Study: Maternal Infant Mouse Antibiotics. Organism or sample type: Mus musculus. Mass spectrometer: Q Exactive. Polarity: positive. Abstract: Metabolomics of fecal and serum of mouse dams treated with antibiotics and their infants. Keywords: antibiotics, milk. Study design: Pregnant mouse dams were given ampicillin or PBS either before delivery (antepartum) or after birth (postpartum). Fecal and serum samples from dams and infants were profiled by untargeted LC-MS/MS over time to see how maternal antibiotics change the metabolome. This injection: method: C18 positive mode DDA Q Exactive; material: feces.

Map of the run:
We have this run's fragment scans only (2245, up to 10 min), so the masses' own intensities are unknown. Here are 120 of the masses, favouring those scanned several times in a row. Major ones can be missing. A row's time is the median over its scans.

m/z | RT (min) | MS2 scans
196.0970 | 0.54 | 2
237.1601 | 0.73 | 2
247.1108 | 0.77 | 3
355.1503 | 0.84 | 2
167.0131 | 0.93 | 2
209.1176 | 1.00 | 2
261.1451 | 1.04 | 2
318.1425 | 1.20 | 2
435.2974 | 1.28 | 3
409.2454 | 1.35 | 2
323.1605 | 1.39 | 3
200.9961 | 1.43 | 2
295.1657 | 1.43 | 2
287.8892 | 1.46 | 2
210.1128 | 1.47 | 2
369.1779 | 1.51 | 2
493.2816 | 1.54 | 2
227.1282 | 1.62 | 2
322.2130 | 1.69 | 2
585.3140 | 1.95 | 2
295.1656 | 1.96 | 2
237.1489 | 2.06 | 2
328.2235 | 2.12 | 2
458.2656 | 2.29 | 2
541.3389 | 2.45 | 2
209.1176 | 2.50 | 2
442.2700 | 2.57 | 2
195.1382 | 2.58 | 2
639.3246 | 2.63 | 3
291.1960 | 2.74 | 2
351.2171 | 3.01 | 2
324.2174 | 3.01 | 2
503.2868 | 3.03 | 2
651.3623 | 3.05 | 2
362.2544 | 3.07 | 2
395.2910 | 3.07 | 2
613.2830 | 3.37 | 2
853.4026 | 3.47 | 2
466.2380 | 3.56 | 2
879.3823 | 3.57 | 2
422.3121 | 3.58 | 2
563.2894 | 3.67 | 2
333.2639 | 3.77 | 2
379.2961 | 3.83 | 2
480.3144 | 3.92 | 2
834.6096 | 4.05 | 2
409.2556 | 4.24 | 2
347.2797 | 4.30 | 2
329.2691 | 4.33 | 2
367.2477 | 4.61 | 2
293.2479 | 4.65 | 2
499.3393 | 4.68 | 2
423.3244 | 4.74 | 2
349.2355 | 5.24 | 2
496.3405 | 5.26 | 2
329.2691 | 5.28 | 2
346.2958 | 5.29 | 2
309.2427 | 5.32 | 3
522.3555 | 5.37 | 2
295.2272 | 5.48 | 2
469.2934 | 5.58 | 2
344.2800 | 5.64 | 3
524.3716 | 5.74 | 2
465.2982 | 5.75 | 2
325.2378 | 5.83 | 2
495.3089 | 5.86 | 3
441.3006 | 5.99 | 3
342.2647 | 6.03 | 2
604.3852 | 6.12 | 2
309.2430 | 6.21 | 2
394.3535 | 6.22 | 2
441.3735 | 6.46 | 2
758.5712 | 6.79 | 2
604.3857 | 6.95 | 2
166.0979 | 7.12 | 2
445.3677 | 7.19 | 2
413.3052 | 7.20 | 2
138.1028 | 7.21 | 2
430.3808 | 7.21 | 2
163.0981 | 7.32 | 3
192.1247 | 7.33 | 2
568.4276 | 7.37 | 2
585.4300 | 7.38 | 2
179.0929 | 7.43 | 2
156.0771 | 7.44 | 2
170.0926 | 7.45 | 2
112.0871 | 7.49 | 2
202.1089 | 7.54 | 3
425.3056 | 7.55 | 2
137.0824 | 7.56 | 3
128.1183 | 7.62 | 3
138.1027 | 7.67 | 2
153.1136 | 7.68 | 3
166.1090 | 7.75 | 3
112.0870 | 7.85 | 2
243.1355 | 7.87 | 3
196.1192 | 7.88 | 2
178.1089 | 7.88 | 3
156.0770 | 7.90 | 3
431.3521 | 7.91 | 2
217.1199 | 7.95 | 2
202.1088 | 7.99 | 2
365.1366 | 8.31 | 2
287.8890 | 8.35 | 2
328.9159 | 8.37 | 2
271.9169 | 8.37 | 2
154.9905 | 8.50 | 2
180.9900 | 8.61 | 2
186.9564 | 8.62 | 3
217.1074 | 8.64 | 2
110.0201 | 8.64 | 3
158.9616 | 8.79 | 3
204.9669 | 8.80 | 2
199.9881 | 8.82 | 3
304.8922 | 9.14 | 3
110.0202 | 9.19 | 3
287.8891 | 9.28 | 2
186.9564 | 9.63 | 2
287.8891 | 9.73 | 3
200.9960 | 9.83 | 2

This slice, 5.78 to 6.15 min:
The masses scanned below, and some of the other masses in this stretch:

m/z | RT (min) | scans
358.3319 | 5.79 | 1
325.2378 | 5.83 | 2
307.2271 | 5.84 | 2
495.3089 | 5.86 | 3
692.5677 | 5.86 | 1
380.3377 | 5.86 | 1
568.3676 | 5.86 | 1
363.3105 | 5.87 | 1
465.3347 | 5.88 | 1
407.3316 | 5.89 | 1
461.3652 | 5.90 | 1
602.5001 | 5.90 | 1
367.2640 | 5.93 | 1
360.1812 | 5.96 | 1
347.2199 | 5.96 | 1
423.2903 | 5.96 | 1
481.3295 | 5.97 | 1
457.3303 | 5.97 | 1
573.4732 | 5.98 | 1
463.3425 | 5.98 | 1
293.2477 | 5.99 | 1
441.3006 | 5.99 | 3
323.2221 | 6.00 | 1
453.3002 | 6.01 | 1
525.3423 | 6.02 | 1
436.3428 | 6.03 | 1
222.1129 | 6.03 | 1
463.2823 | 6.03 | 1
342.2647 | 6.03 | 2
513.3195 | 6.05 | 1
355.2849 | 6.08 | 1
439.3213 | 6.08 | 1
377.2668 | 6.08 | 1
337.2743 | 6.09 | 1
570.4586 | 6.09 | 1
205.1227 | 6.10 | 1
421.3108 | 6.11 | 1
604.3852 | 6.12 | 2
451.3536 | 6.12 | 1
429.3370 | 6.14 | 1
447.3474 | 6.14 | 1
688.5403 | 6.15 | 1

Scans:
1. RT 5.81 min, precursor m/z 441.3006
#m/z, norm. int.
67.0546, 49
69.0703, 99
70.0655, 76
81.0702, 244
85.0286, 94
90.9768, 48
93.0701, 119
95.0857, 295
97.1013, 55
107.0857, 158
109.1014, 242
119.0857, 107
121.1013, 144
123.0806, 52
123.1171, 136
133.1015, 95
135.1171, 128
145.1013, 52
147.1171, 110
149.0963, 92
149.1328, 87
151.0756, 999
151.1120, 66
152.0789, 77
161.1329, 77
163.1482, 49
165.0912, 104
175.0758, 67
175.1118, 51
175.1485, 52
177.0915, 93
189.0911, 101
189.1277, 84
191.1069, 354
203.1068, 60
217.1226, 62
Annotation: Ion formula probably C28H41O4+. Estimated probability 0.69. Class: Prenol lipids.
Assigned peaks:
- m/z 217.1226 C14H17O2+
- m/z 203.1068 C13H15O2+
- m/z 191.1069 C12H15O2+
- m/z 189.1277 C13H17O+
- m/z 189.0911 C12H13O2+
- m/z 177.0915 C11H13O2+
- m/z 175.1485 C13H19+
- m/z 175.1118 C12H15O+
- m/z 175.0758 C11H11O2+
- m/z 165.0912 C10H13O2+
- m/z 163.1482 C12H19+
- m/z 161.1329 C12H17+
- m/z 151.1120 C10H15O+
- m/z 151.0756 C9H11O2+
- m/z 149.1328 C11H17+
- m/z 149.0963 C10H13O+
- m/z 147.1171 C11H15+
- m/z 145.1013 C11H13+
- m/z 135.1171 C10H15+
- m/z 133.1015 C10H13+
- m/z 123.1171 C9H15+
- m/z 123.0806 C8H11O+
- m/z 119.0857 C9H11+
- m/z 109.1014 C8H13+
- m/z 107.0857 C8H11+
- m/z 97.1013 C7H13+
- m/z 95.0857 C7H11+
- m/z 93.0701 C7H9+
- m/z 85.0286 C4H5O2+
- m/z 81.0702 C6H9+
- m/z 69.0703 C5H9+
- m/z 67.0546 C5H7+
Candidates for C28H40O4 [M+H]+, with the chance of each:
- 13'-carboxy-gamma-tocotrienol, CC(=CCCC(C)=CCCC1(C)CCc2cc(O)c(C)c(C)c2O1)CCC=C(C)C(=O)O: 33%
- CC(=CCCC1(C)CCc2cc(O)cc(C)c2O1)CCC=C(C)CC(C)C=C(C)C(=O)O: 5%
- CC(=CCCC(C)=CCCC1(C)CCc2c(C)c(O)cc(C)c2O1)CCC=C(C)C(=O)O: 3%
- something else: 59%

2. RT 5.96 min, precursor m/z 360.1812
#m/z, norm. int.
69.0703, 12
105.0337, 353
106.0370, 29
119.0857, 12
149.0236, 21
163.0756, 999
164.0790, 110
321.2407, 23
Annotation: [M+NH4]+ of C20H22O5; best candidate, uncertain: Di(propylene glycol) dibenzoate, CC(COCC(C)OC(=O)c1ccccc1)OC(=O)c1ccccc1. Estimated probability 0.63. Class: Benzene and substituted derivatives.
Assigned peaks:
- m/z 163.0756 C10H11O2+
- m/z 105.0337 C7H5O+
Candidates for C20H22O5 [M+NH4]+, with the chance of each:
- Di(propylene glycol) dibenzoate, CC(COCC(C)OC(=O)c1ccccc1)OC(=O)c1ccccc1: 63%
- 2-(2-benzoyloxypropoxy)propyl benzoate, CC(COC(=O)c1ccccc1)OCC(C)OC(=O)c1ccccc1: 14%
- 2-(1-benzoyloxypropan-2-yloxy)propyl benzoate, CC(COC(=O)c1ccccc1)OC(C)COC(=O)c1ccccc1: 6%
- 3-(3-benzoyloxypropoxy)propyl benzoate, O=C(OCCCOCCCOC(=O)c1ccccc1)c1ccccc1: 4%
- something else: 13%

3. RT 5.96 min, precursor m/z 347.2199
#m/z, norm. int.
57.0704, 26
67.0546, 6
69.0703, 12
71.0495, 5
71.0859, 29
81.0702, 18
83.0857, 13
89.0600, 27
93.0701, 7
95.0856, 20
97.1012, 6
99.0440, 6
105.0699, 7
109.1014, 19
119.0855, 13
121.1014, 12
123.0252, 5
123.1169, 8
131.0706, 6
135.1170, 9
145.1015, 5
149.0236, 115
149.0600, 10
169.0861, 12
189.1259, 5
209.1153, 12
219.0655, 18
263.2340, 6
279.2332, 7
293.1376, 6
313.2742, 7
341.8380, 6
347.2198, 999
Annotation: C19H32NaO4+; most likely C19H32O4 as [M+Na]+. No structure assigned. This scan alone may not settle the call. Estimated probability 0.73.
Assigned peaks:
- m/z 347.2198 precursor
- m/z 279.2332 C18H31O2+ loss of CHNaO2
- m/z 263.2340 C16H32NaO+ loss of C3O3
- m/z 209.1153 C10H18NaO3+
- m/z 189.1259 C11H18NaO+
- m/z 169.0861 C9H13O3+
- m/z 149.0600 C9H9O2+
- m/z 145.1015 C11H13+
- m/z 135.1170 C10H15+
- m/z 131.0706 C6H11O3+
- m/z 123.1169 C9H15+
- m/z 119.0855 C9H11+
- m/z 109.1014 C8H13+
- m/z 105.0699 C8H9+
- m/z 99.0440 C5H7O2+
- m/z 97.1012 C7H13+
- m/z 95.0856 C7H11+
- m/z 93.0701 C7H9+
- m/z 83.0857 C6H11+
- m/z 81.0702 C6H9+
- m/z 71.0859 C5H11+
- m/z 71.0495 C4H7O+
- m/z 69.0703 C5H9+
- m/z 67.0546 C5H7+
- m/z 57.0704 C4H9+

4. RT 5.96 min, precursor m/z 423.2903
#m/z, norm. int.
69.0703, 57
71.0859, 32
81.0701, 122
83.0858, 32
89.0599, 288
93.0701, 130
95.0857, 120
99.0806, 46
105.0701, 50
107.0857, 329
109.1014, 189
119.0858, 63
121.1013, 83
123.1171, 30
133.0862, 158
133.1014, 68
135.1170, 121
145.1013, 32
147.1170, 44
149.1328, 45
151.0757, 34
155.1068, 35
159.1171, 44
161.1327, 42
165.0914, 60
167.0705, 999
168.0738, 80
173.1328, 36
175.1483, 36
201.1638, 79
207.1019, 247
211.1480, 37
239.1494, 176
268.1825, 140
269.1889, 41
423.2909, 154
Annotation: Ion formula probably C28H39O3+. Estimated probability 0.59.
Assigned peaks:
- m/z 423.2909 precursor
- m/z 268.1825 C19H24O+•
- m/z 207.1019 C12H15O3+
- m/z 201.1638 C15H21+
- m/z 167.0705 C9H11O3+
- m/z 165.0914 C10H13O2+
- m/z 161.1327 C12H17+
- m/z 159.1171 C12H15+
- m/z 149.1328 C11H17+
- m/z 147.1170 C11H15+
- m/z 135.1170 C10H15+
- m/z 133.1014 C10H13+
- m/z 119.0858 C9H11+
- m/z 109.1014 C8H13+
- m/z 107.0857 C8H11+
- m/z 105.0701 C8H9+
- m/z 99.0806 C6H11O+
- m/z 95.0857 C7H11+
- m/z 93.0701 C7H9+
- m/z 81.0701 C6H9+
- m/z 69.0703 C5H9+

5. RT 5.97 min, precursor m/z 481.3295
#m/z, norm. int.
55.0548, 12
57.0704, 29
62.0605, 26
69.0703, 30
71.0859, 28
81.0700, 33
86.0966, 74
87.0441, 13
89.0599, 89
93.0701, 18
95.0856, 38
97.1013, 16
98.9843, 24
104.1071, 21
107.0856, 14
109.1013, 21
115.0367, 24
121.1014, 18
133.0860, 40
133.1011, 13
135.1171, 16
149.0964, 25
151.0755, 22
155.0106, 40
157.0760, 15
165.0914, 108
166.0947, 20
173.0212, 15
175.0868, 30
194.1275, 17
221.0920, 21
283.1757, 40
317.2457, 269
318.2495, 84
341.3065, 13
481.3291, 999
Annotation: By mass alone: 165.0914 C10H13O2+, 157.0760 C10H9N2+, 151.0755 C9H11O2+, 149.0964 C10H13O+, 135.1171 C10H15+, 133.0860 C6H13O3+, 109.1013 C8H13+, 107.0856 C8H11+, 104.1071 C5H14NO+, 97.1013 C7H13+, 95.0856 C7H11+, 93.0701 C7H9+, 89.0599 C4H9O2+, 86.0966 C5H12N+, 81.0700 C6H9+, 71.0859 C5H11+, 69.0703 C5H9+, 62.0605 C2H8NO+, 57.0704 C4H9+. Possible markers: 89.0599 (polyethylene glycol unit), 86.0966 (leucine or isoleucine immonium). No confident formula. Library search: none.

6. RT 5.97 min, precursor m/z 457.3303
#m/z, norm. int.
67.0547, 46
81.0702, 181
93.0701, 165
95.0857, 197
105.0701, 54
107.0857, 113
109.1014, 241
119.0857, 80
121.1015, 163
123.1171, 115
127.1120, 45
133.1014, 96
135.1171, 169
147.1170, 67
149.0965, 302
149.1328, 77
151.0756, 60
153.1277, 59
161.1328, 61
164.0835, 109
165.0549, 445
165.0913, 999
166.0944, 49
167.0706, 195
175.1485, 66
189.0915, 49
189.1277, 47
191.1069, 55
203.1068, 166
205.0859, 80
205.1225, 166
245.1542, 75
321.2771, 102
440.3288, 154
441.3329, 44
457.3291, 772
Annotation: By mass alone: 167.0706 C9H11O3+, 165.0913 C10H13O2+, 161.1328 C12H17+, 153.1277 C10H17O+, 151.0756 C9H11O2+, 149.1328 C11H17+, 149.0965 C10H13O+, 147.1170 C11H15+, 135.1171 C10H15+, 133.1014 C10H13+, 123.1171 C9H15+, 119.0857 C9H11+, 109.1014 C8H13+, 107.0857 C8H11+, 105.0701 C8H9+, 95.0857 C7H11+, 93.0701 C7H9+, 81.0702 C6H9+. No confident formula. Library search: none.

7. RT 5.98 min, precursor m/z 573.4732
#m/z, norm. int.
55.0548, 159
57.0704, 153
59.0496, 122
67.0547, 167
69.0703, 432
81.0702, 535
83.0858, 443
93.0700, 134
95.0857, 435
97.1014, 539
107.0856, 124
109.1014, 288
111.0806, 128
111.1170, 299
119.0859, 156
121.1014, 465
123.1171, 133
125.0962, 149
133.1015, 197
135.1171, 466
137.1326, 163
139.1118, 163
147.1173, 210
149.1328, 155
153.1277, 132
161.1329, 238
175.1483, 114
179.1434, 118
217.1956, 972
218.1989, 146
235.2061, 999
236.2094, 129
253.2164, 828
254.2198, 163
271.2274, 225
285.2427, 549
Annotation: Ion formula probably C33H65O7+. Estimated probability 0.78.
Assigned peaks:
- m/z 285.2427 C17H33O3+
- m/z 271.2274 C16H31O3+
- m/z 253.2164 C16H29O2+
- m/z 235.2061 C16H27O+
- m/z 217.1956 C16H25+
- m/z 179.1434 C12H19O+
- m/z 175.1483 C13H19+
- m/z 161.1329 C12H17+
- m/z 153.1277 C10H17O+
- m/z 149.1328 C11H17+
- m/z 147.1173 C11H15+
- m/z 139.1118 C9H15O+
- m/z 137.1326 C10H17+
- m/z 135.1171 C10H15+
- m/z 133.1015 C10H13+
- m/z 125.0962 C8H13O+
- m/z 123.1171 C9H15+
- m/z 119.0859 C9H11+
- m/z 111.1170 C8H15+
- m/z 111.0806 C7H11O+
- m/z 109.1014 C8H13+
- m/z 107.0856 C8H11+
- m/z 97.1014 C7H13+
- m/z 95.0857 C7H11+
- m/z 93.0700 C7H9+
- m/z 83.0858 C6H11+
- m/z 81.0702 C6H9+
- m/z 69.0703 C5H9+
- m/z 67.0547 C5H7+
- m/z 59.0496 C3H7O+
- m/z 57.0704 C4H9+
- m/z 55.0548 C4H7+

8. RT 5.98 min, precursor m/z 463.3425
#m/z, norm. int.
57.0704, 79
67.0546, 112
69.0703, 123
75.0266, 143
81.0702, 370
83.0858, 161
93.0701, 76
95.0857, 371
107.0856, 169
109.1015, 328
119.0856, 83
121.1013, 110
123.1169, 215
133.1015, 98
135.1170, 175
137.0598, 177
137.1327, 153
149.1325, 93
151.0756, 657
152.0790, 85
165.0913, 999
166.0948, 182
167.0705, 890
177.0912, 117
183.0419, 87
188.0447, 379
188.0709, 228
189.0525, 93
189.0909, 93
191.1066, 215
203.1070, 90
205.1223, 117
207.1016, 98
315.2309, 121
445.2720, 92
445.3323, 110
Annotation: Ion formula C28H47O5+; adduct and structure open. Estimated probability 0.99.
Assigned peaks:
- m/z 445.3323 C28H45O4+ loss of H2O
- m/z 207.1016 C12H15O3+
- m/z 205.1223 C13H17O2+
- m/z 203.1070 C13H15O2+
- m/z 191.1066 C12H15O2+
- m/z 189.0909 C12H13O2+
- m/z 177.0912 C11H13O2+
- m/z 167.0705 C9H11O3+
- m/z 165.0913 C10H13O2+
- m/z 151.0756 C9H11O2+
- m/z 149.1325 C11H17+
- m/z 137.1327 C10H17+
- m/z 137.0598 C8H9O2+
- m/z 135.1170 C10H15+
- m/z 133.1015 C10H13+
- m/z 123.1169 C9H15+
- m/z 119.0856 C9H11+
- m/z 109.1015 C8H13+
- m/z 107.0856 C8H11+
- m/z 95.0857 C7H11+
- m/z 93.0701 C7H9+
- m/z 83.0858 C6H11+
- m/z 81.0702 C6H9+
- m/z 69.0703 C5H9+
- m/z 67.0546 C5H7+
- m/z 57.0704 C4H9+

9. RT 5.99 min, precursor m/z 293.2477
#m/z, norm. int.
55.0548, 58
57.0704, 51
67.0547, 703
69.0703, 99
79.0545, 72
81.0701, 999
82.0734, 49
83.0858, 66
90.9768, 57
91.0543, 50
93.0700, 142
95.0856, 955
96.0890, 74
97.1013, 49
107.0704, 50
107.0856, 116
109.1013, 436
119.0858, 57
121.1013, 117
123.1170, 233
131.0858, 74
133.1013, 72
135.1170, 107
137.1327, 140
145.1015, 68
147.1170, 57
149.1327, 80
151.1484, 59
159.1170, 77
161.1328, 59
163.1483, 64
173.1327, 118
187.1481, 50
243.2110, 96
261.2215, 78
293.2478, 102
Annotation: A weak lead: FA 18:3 methyl ester, C19H32O2, [M+H]+. Estimated probability 0.84.
Assigned peaks:
- m/z 293.2478 precursor
- m/z 261.2215 C18H29O+ loss of CH4O
- m/z 243.2110 C18H27+
- m/z 163.1483 C12H19+
- m/z 161.1328 C12H17+
- m/z 159.1170 C12H15+
- m/z 151.1484 C11H19+
- m/z 149.1327 C11H17+
- m/z 147.1170 C11H15+
- m/z 145.1015 C11H13+
- m/z 137.1327 C10H17+
- m/z 135.1170 C10H15+
- m/z 133.1013 C10H13+
- m/z 131.0858 C10H11+
- m/z 123.1170 C9H15+
- m/z 119.0858 C9H11+
- m/z 109.1013 C8H13+
- m/z 107.0856 C8H11+
- m/z 97.1013 C7H13+
- m/z 95.0856 C7H11+
- m/z 93.0700 C7H9+
- m/z 91.0543 C7H7+
- m/z 83.0858 C6H11+
- m/z 81.0701 C6H9+
- m/z 79.0545 C6H7+
- m/z 69.0703 C5H9+
- m/z 67.0547 C5H7+
- m/z 57.0704 C4H9+
- m/z 55.0548 C4H7+

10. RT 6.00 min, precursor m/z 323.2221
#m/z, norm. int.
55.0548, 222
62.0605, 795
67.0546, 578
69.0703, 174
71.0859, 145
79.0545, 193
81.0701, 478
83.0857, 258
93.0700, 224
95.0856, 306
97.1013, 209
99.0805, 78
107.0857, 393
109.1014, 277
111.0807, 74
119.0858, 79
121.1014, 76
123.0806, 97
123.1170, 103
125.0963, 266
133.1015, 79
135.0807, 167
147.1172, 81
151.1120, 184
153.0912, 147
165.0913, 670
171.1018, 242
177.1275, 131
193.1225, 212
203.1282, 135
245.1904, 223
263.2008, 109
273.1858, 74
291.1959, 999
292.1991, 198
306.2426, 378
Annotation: A weak lead: FA 18:4;O2 methyl ester, C19H30O4, [M+H]+. Estimated probability 0.51.
Assigned peaks:
- m/z 291.1959 C18H27O3+ loss of CH4O
- m/z 273.1858 C18H25O2+
- m/z 263.2008 C17H27O2+ loss of C2H4O2
- m/z 245.1904 C17H25O+ loss of C2H6O3
- m/z 203.1282 C10H19O4+
- m/z 193.1225 C12H17O2+
- m/z 177.1275 C12H17O+
- m/z 171.1018 C9H15O3+
- m/z 165.0913 C10H13O2+
- m/z 153.0912 C9H13O2+
- m/z 151.1120 C10H15O+
- m/z 147.1172 C11H15+
- m/z 135.0807 C9H11O+
- m/z 133.1015 C10H13+
- m/z 125.0963 C8H13O+
- m/z 123.1170 C9H15+
- m/z 123.0806 C8H11O+
- m/z 119.0858 C9H11+
- m/z 111.0807 C7H11O+
- m/z 109.1014 C8H13+
- m/z 107.0857 C8H11+
- m/z 99.0805 C6H11O+
- m/z 97.1013 C7H13+
- m/z 95.0856 C7H11+
- m/z 93.0700 C7H9+
- m/z 83.0857 C6H11+
- m/z 81.0701 C6H9+
- m/z 79.0545 C6H7+
- m/z 71.0859 C5H11+
- m/z 69.0703 C5H9+
- m/z 67.0546 C5H7+
- m/z 55.0548 C4H7+

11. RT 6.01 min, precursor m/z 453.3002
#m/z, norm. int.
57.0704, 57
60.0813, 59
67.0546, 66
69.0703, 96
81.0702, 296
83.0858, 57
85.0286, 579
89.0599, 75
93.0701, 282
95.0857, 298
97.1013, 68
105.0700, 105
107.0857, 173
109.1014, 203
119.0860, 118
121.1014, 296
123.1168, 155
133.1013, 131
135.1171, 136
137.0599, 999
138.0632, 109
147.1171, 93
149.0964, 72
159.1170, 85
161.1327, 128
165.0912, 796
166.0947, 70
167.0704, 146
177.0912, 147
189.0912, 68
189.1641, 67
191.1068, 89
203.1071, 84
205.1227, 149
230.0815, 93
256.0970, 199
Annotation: Ion formula probably C29H41O4+. Estimated probability 0.52.
Assigned peaks:
- m/z 205.1227 C13H17O2+
- m/z 203.1071 C13H15O2+
- m/z 191.1068 C12H15O2+
- m/z 189.1641 C14H21+
- m/z 189.0912 C12H13O2+
- m/z 177.0912 C11H13O2+
- m/z 167.0704 C9H11O3+
- m/z 165.0912 C10H13O2+
- m/z 161.1327 C12H17+
- m/z 159.1170 C12H15+
- m/z 149.0964 C10H13O+
- m/z 147.1171 C11H15+
- m/z 137.0599 C8H9O2+
- m/z 135.1171 C10H15+
- m/z 133.1013 C10H13+
- m/z 123.1168 C9H15+
- m/z 119.0860 C9H11+
- m/z 109.1014 C8H13+
- m/z 107.0857 C8H11+
- m/z 105.0700 C8H9+
- m/z 97.1013 C7H13+
- m/z 95.0857 C7H11+
- m/z 93.0701 C7H9+
- m/z 85.0286 C4H5O2+
- m/z 83.0858 C6H11+
- m/z 81.0702 C6H9+
- m/z 69.0703 C5H9+
- m/z 67.0546 C5H7+
- m/z 57.0704 C4H9+
Candidates for C29H40O4 [M+H]+, with the chance of each:
- dihydrocelastrol, Cc1c(O)c(O)cc2c1CC=C1C2(C)CCC2(C)C3CC(C)(C(=O)O)CCC3(C)CCC12C: 48%
- something else: 52%

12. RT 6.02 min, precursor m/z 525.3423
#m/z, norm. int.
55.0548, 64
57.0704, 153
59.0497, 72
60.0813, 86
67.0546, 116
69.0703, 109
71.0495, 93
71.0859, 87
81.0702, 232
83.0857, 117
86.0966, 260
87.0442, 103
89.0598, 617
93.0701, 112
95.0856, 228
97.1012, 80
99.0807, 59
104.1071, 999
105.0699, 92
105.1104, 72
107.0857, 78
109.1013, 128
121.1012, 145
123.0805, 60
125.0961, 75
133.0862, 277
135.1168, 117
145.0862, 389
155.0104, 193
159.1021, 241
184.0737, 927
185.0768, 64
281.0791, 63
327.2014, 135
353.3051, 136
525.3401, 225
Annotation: By mass alone: 159.1021 C8H15O3+, 145.0862 C7H13O3+, 135.1168 C10H15+, 133.0862 C6H13O3+, 125.0961 C8H13O+, 123.0805 C8H11O+, 109.1013 C8H13+, 107.0857 C8H11+, 105.0699 C8H9+, 104.1071 C5H14NO+, 99.0807 C6H11O+, 97.1012 C7H13+, 95.0856 C7H11+, 93.0701 C7H9+, 89.0598 C4H9O2+, 87.0442 C4H7O2+, 86.0966 C5H12N+, 83.0857 C6H11+, 81.0702 C6H9+, 71.0859 C5H11+, 71.0495 C4H7O+, 69.0703 C5H9+, 67.0546 C5H7+, 60.0813 C3H10N+, 59.0497 C3H7O+, 57.0704 C4H9+. Possible markers: 133.0862 (polyethylene glycol unit), 104.1071 (choline), 89.0598 (polyethylene glycol unit). No confident formula. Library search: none.

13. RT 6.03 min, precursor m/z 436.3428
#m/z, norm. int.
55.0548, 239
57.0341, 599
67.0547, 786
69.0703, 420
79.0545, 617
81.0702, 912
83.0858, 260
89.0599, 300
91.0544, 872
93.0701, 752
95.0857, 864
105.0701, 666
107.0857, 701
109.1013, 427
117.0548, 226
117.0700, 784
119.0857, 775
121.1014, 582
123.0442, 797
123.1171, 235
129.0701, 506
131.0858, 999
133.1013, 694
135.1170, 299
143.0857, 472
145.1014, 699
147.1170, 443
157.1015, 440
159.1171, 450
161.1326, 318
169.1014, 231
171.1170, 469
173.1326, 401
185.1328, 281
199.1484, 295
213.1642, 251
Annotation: Ion formula C26H46NO4+; adduct and structure open. Estimated probability 0.99.
Assigned peaks:
- m/z 213.1642 C16H21+
- m/z 199.1484 C15H19+
- m/z 185.1328 C14H17+
- m/z 173.1326 C13H17+
- m/z 171.1170 C13H15+
- m/z 169.1014 C13H13+
- m/z 161.1326 C12H17+
- m/z 159.1171 C12H15+
- m/z 157.1015 C12H13+
- m/z 147.1170 C11H15+
- m/z 145.1014 C11H13+
- m/z 143.0857 C11H11+
- m/z 135.1170 C10H15+
- m/z 133.1013 C10H13+
- m/z 131.0858 C10H11+
- m/z 129.0701 C10H9+
- m/z 123.1171 C9H15+
- m/z 123.0442 C7H7O2+
- m/z 119.0857 C9H11+
- m/z 117.0700 C9H9+
- m/z 117.0548 C5H9O3+
- m/z 109.1013 C8H13+
- m/z 107.0857 C8H11+
- m/z 105.0701 C8H9+
- m/z 95.0857 C7H11+
- m/z 93.0701 C7H9+
- m/z 91.0544 C7H7+
- m/z 83.0858 C6H11+
- m/z 81.0702 C6H9+
- m/z 79.0545 C6H7+
- m/z 69.0703 C5H9+
- m/z 67.0547 C5H7+
- m/z 57.0341 C3H5O+
- m/z 55.0548 C4H7+

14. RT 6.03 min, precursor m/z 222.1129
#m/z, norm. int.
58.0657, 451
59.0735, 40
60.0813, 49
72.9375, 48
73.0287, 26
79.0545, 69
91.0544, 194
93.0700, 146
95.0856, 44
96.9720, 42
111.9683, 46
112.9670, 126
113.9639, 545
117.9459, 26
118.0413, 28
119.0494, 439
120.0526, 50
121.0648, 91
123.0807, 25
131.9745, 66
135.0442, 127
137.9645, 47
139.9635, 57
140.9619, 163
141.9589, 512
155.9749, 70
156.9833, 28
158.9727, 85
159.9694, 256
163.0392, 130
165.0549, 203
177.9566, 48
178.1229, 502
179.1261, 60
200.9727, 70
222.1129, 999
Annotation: Ion formula probably C12H16NO3+. Estimated probability 0.85.
Assigned peaks:
- m/z 222.1129 precursor
- m/z 178.1229 C11H16NO+ loss of CO2
- m/z 165.0549 C9H9O3+ loss of C3H7N
- m/z 163.0392 C9H7O3+ loss of C3H9N
- m/z 135.0442 C8H7O2+ loss of C4H9NO
- m/z 123.0807 C8H11O+ loss of C4H5NO2
- m/z 121.0648 C8H9O+
- m/z 119.0494 C8H7O+
- m/z 95.0856 C7H11+
- m/z 93.0700 C7H9+
- m/z 91.0544 C7H7+
- m/z 79.0545 C6H7+
- m/z 73.0287 C3H5O2+
- m/z 60.0813 C3H10N+
- m/z 58.0657 C3H8N+

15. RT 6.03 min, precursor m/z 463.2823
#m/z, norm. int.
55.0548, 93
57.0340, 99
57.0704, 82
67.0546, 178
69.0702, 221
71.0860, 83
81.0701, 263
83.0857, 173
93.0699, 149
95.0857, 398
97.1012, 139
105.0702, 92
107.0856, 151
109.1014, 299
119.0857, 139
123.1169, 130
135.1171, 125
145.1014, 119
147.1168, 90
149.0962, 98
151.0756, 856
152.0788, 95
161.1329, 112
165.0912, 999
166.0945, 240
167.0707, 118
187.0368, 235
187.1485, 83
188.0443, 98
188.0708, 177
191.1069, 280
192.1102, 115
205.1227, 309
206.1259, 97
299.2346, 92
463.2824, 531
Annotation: Ion formula probably C28H40NaO4+. Estimated probability 0.59.
Assigned peaks:
- m/z 463.2824 precursor
- m/z 299.2346 C19H32NaO+
- m/z 205.1227 C13H17O2+
- m/z 191.1069 C12H15O2+
- m/z 187.1485 C14H19+
- m/z 187.0368 C9H8NaO3+
- m/z 167.0707 C9H11O3+
- m/z 165.0912 C10H13O2+
- m/z 161.1329 C12H17+
- m/z 151.0756 C9H11O2+
- m/z 149.0962 C10H13O+
- m/z 147.1168 C11H15+
- m/z 145.1014 C11H13+
- m/z 135.1171 C10H15+
- m/z 123.1169 C9H15+
- m/z 119.0857 C9H11+
- m/z 109.1014 C8H13+
- m/z 107.0856 C8H11+
- m/z 105.0702 C8H9+
- m/z 97.1012 C7H13+
- m/z 95.0857 C7H11+
- m/z 93.0699 C7H9+
- m/z 83.0857 C6H11+
- m/z 81.0701 C6H9+
- m/z 71.0860 C5H11+
- m/z 69.0702 C5H9+
- m/z 67.0546 C5H7+
- m/z 57.0704 C4H9+
- m/z 57.0340 C3H5O+
- m/z 55.0548 C4H7+

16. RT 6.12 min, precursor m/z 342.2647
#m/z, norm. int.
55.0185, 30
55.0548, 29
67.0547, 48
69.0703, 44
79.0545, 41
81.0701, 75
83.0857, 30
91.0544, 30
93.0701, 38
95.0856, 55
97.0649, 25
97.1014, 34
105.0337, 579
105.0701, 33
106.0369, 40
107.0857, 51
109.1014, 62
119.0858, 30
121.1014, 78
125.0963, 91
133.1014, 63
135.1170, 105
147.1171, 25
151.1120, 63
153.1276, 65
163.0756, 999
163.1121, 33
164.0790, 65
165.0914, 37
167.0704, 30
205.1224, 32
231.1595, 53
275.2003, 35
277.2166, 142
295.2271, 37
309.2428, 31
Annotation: Elutes with scan 3, and together they fit one molecule, C19H32O4, as [M+Na]+ there and [M+NH4]+ here. So this ion is probably C19H36NO4+.
Assigned peaks:
- m/z 277.2166 C18H29O2+
- m/z 231.1595 C12H23O4+
- m/z 163.0756 C10H11O2+
- m/z 153.1276 C10H17O+
- m/z 151.1120 C10H15O+
- m/z 135.1170 C10H15+
- m/z 133.1014 C10H13+
- m/z 125.0963 C8H13O+
- m/z 109.1014 C8H13+
- m/z 107.0857 C8H11+
- m/z 105.0337 C7H5O+
- m/z 95.0856 C7H11+
- m/z 81.0701 C6H9+
- m/z 79.0545 C6H7+
- m/z 69.0703 C5H9+
- m/z 67.0547 C5H7+

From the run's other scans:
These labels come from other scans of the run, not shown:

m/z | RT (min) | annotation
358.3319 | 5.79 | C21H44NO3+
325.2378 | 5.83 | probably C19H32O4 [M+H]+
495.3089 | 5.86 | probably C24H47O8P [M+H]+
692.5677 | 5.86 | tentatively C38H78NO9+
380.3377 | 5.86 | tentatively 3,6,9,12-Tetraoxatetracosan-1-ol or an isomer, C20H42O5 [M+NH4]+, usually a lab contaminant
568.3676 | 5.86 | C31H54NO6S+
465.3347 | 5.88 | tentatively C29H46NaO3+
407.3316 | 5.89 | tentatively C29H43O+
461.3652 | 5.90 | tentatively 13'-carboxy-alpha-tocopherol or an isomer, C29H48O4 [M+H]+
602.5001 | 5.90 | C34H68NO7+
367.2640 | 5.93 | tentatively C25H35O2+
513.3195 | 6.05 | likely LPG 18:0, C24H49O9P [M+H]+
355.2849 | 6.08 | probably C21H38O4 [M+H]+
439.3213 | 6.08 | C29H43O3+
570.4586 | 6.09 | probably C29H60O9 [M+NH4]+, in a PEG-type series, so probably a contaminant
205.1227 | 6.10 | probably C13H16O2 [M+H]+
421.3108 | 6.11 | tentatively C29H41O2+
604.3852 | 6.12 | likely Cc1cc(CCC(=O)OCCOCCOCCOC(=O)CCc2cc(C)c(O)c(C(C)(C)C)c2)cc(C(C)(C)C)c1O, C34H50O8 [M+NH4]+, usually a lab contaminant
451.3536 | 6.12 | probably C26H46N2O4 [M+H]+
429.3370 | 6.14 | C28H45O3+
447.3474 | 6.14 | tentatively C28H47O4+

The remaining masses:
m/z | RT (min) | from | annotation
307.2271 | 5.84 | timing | probably [M+H-H2O]+ of the molecule that gives 325.2378 (C19H32O4)
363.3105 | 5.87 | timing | probably [M+H]+ of the molecule that gives 380.3377 (tentatively 3,6,9,12-Tetraoxatetracosan-1-ol or an isomer), usually a lab contaminant
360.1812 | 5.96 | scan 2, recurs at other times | tentatively Di(propylene glycol) dibenzoate, C20H22O5 [M+NH4]+, usually a lab contaminant (perhaps background, or a peak's tail)
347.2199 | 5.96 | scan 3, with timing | probably [M+Na]+ of the molecule that gives 342.2647 (C19H32O4)
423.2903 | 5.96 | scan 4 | tentatively C28H39O3+
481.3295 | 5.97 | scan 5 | unlabelled
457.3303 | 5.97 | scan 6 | unlabelled
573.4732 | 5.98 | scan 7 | tentatively C33H65O7+
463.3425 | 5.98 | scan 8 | C28H47O5+
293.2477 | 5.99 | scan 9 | tentatively FA 18:3 methyl ester, C19H32O2 [M+H]+
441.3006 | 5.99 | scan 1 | tentatively C28H41O4+
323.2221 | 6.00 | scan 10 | tentatively FA 18:4;O2 methyl ester, C19H30O4 [M+H]+
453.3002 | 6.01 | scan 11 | tentatively C29H41O4+
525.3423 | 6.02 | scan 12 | unlabelled
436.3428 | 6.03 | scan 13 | C26H46NO4+
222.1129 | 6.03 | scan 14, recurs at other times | tentatively C12H16NO3+ (perhaps background, or a peak's tail)
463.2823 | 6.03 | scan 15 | tentatively C28H40NaO4+
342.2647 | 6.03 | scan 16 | probably C19H32O4 [M+NH4]+
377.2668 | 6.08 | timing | probably [M+Na]+ of the molecule that gives 355.2849 (C21H38O4)
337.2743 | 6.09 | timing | probably [M+H-H2O]+ of the molecule that gives 355.2849 (C21H38O4)
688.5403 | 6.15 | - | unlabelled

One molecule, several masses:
- At 5.83 min, 2 masses probably come from one molecule, C19H32O4: 325.2378 [M+H]+ and 307.2271 [M+H-H2O]+.
- At 5.86 min, 2 masses probably come from one molecule, tentatively 3,6,9,12-Tetraoxatetracosan-1-ol or an isomer (C20H42O5), usually a lab contaminant: 380.3377 [M+NH4]+ and 363.3105 [M+H]+.
- At 6.03 min, 2 masses probably come from one molecule, C19H32O4: 342.2647 [M+NH4]+ and 347.2199 [M+Na]+.
- At 6.08 min, 3 masses probably come from one molecule, C21H38O4: 355.2849 [M+H]+, 377.2668 [M+Na]+ and 337.2743 [M+H-H2O]+.